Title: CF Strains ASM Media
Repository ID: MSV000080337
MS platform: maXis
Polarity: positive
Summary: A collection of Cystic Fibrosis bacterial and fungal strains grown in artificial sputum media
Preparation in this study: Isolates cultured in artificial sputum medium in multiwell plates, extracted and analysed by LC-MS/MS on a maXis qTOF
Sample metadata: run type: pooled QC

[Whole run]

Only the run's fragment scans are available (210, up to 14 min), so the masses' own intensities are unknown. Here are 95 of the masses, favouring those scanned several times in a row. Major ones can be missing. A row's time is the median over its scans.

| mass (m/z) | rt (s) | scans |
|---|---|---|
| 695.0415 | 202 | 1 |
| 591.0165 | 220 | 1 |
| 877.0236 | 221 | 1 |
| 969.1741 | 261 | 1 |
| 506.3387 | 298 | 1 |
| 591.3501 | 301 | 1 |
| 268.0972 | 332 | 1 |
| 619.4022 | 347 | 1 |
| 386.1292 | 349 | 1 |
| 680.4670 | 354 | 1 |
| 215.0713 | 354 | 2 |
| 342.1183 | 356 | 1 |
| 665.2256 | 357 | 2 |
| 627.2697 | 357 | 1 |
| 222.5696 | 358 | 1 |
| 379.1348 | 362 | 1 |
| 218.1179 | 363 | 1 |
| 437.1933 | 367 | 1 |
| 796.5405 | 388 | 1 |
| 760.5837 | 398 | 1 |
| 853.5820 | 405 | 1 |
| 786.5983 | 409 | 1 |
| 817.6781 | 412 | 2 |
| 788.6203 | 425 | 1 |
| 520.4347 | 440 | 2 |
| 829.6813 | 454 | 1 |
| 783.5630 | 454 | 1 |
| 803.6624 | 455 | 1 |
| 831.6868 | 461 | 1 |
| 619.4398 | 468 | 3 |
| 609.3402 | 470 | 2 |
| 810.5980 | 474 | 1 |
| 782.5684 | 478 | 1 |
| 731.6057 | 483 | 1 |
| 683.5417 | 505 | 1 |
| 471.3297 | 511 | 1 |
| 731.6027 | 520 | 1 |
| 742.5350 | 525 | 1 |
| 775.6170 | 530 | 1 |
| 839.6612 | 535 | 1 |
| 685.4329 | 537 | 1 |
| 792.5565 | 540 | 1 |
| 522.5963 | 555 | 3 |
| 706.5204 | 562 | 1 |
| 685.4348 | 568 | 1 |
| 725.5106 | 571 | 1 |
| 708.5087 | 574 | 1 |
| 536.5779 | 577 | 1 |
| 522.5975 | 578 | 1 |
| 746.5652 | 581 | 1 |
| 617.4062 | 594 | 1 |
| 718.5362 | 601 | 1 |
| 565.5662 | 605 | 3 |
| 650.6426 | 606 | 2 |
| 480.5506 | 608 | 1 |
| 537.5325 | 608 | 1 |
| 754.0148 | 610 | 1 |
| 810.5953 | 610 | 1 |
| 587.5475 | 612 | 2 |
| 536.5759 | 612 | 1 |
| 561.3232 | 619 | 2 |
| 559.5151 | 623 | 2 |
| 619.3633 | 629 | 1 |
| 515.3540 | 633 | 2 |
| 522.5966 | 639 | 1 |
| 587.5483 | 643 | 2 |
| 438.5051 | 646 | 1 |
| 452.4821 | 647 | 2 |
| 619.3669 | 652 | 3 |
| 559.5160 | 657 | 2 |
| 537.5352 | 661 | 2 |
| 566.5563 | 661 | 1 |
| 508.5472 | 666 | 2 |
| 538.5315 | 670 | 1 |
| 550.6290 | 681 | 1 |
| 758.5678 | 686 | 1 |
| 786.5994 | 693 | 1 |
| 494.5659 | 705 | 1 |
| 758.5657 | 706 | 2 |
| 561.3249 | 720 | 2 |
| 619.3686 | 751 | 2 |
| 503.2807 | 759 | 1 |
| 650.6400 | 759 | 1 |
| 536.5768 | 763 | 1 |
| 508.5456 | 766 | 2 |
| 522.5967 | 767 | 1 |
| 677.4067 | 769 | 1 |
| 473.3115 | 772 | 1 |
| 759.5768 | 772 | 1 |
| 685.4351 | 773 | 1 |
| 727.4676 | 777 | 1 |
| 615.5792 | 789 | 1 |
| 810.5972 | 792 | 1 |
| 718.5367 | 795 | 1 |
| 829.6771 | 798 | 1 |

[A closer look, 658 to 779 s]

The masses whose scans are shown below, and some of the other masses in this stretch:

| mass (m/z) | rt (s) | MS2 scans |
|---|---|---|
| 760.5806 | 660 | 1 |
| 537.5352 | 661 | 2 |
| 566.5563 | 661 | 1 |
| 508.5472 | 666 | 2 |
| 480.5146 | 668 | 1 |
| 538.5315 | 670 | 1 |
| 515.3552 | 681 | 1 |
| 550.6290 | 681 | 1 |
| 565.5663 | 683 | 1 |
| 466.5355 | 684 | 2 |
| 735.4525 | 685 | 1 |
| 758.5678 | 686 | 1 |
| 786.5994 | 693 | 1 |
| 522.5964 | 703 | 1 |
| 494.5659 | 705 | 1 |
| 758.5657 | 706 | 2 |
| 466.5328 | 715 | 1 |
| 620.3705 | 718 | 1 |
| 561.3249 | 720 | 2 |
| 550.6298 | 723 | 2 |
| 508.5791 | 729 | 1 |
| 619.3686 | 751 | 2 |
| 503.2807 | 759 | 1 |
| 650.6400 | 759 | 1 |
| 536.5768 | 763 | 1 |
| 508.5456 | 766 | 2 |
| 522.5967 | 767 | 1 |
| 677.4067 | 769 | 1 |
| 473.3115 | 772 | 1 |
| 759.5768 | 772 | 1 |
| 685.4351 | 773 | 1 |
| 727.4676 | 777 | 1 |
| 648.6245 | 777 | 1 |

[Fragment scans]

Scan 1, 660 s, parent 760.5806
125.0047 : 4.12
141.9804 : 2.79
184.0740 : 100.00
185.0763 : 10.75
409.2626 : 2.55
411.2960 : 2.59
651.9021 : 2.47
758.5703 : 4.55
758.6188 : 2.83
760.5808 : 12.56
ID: C42H83NO8P+; most likely C42H82NO8P as [M+H]+. No structure assigned. (p = 0.92). Class: Glycerophospholipids.
Peak assignments:
  m/z 760.5808 C42H83NO8P+ precursor
  m/z 184.0740 C5H15NO4P+

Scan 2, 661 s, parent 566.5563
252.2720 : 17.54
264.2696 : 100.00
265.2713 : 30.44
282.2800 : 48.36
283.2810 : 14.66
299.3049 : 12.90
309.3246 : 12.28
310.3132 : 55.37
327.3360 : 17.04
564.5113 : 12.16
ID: Composition C36H72NO3+; not identified further. (p = 0.97). Class: Sphingolipids. A better scan would help confirm this.
Peak assignments:
  m/z 310.3132 C20H40NO+
  m/z 282.2800 C18H36NO+
  m/z 264.2696 C18H34N+

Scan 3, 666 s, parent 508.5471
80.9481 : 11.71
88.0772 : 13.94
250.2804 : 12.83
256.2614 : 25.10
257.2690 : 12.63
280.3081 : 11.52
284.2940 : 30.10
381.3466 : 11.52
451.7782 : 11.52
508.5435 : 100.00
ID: Tentative composition C34H70NO+.

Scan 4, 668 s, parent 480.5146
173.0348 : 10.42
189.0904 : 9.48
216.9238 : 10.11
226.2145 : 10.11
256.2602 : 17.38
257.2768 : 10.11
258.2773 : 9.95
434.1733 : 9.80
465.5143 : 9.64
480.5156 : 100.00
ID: Tentative composition C32H66NO+.

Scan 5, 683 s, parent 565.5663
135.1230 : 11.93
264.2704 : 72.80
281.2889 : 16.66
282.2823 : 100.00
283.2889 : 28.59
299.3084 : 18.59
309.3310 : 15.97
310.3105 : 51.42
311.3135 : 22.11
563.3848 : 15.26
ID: Tentative composition C36H73N2O2+. Some main peaks are unassigned, so the spectrum may be mixed.

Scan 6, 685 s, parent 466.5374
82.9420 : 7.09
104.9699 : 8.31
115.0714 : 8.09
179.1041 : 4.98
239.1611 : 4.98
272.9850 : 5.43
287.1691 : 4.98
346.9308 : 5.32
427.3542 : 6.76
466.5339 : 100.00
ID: Tentative composition C32H68N+. A better scan would help confirm this.

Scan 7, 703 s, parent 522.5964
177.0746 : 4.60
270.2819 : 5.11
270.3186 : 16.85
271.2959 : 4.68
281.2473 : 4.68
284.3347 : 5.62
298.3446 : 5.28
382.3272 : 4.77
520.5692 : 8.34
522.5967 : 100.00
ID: Tentative composition C36H76N+.

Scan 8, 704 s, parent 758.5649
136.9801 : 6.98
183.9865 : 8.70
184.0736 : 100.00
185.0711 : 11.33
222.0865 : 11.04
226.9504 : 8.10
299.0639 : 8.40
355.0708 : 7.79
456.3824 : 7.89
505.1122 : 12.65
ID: Tentative composition C42H81NO8P+. (p = 0.57).
Peak assignments:
  m/z 184.0736 C5H15NO4P+

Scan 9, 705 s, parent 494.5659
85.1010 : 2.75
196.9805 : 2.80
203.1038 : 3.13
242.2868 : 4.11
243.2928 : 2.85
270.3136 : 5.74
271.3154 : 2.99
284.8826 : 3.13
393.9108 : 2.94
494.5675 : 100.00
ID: Tentative composition C34H72N+.

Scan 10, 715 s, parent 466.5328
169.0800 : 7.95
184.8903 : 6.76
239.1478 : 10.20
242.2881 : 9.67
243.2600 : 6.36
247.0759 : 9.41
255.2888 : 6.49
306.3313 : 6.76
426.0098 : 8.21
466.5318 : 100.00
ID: Tentative composition C32H68N+. A better scan would help confirm this.

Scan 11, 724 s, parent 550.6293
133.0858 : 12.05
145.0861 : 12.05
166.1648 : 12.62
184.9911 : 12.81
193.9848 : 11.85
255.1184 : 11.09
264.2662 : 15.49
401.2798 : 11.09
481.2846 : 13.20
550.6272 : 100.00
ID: Tentative composition C38H80N+.

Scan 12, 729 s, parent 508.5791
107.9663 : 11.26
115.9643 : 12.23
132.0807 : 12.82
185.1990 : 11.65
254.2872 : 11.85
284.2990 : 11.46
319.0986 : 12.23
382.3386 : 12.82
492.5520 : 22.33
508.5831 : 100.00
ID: Tentative composition C35H74N+. A better scan would help confirm this.

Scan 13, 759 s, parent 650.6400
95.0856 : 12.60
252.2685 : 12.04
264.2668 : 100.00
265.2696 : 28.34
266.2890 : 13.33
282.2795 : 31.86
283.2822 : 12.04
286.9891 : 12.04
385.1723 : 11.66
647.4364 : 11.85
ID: C42H84NO3+; most likely C42H83NO3 as [M+H]+. No structure assigned. (p = 0.74). Class: Sphingolipids. A better scan would help confirm this.
Peak assignments:
  m/z 282.2795 C18H36NO+
  m/z 264.2668 C18H34N+
  m/z 252.2685 C17H34N+
  m/z 95.0856 C7H11+

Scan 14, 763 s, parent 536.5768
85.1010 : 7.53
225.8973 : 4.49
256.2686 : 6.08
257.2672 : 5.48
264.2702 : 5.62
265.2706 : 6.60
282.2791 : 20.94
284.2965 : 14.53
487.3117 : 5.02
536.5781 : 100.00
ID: Tentative composition C36H74NO+.

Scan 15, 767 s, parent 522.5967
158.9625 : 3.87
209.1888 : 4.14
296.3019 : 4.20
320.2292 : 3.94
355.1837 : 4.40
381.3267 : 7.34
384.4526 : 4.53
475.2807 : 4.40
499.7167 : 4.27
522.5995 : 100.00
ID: Tentative composition C36H76N+.

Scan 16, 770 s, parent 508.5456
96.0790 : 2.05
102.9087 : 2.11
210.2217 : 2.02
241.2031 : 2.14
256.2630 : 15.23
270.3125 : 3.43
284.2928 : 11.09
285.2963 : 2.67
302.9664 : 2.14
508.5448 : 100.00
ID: Tentative composition C34H70NO+.

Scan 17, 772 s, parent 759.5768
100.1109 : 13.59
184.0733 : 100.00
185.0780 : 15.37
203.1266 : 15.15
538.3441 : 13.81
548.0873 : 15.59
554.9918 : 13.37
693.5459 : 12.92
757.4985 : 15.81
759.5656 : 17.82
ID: Tentative composition C42H81NO8P+. The selected precursor is its M+1 isotope peak. (p = 0.52)

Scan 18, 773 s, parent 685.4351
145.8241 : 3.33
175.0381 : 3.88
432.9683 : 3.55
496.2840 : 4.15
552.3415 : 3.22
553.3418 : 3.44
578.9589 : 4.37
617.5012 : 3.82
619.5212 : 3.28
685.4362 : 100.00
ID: Composition C42H63NaO4P+; not identified further. This ion alone may not settle the call.

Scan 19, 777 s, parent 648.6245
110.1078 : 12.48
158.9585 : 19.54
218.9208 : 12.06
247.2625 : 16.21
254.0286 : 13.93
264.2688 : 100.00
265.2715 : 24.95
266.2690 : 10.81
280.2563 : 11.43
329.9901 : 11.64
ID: Likely the lipid Cer 42:2;O2 (C42H81NO3, [M+H]+). Some main peaks are unassigned, so the spectrum may be mixed.

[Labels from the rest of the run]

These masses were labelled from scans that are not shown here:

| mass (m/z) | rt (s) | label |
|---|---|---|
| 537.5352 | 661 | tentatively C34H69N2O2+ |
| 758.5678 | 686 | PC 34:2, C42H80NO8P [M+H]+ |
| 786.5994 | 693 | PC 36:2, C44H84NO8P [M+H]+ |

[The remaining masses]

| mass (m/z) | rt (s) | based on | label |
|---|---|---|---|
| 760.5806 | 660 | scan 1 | probably C42H82NO8P [M+H]+ |
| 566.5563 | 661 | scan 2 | probably C36H72NO3+ |
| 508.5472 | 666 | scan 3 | tentatively C34H70NO+ |
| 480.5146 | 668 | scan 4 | tentatively C32H66NO+ |
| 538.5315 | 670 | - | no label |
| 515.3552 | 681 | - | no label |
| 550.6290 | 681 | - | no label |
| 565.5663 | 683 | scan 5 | tentatively C36H73N2O2+ (the spectrum may be mixed) |
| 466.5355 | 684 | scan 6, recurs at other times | tentatively C32H68N+ (perhaps background, or a peak's tail) |
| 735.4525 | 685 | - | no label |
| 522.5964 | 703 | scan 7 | tentatively C36H76N+ |
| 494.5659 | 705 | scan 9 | tentatively C34H72N+ |
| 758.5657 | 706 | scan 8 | tentatively C42H81NO8P+ |
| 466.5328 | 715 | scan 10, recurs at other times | tentatively C32H68N+ (perhaps background, or a peak's tail) |
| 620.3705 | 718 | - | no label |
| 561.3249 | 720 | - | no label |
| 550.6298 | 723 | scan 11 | tentatively C38H80N+ |
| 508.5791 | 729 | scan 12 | tentatively C35H74N+ |
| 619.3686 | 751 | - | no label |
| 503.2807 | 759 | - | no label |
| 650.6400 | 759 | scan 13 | probably C42H83NO3 [M+H]+ |
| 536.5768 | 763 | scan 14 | tentatively C36H74NO+ |
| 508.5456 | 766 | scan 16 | tentatively C34H70NO+ |
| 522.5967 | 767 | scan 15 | tentatively C36H76N+ |
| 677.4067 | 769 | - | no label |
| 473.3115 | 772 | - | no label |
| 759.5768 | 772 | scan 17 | perhaps an isotope peak of C42H81NO8P+ |
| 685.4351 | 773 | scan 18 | probably C42H63NaO4P+ |
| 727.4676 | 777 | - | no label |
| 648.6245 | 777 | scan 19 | likely Cer 42:2;O2, C42H81NO3 [M+H]+ (the spectrum may be mixed) |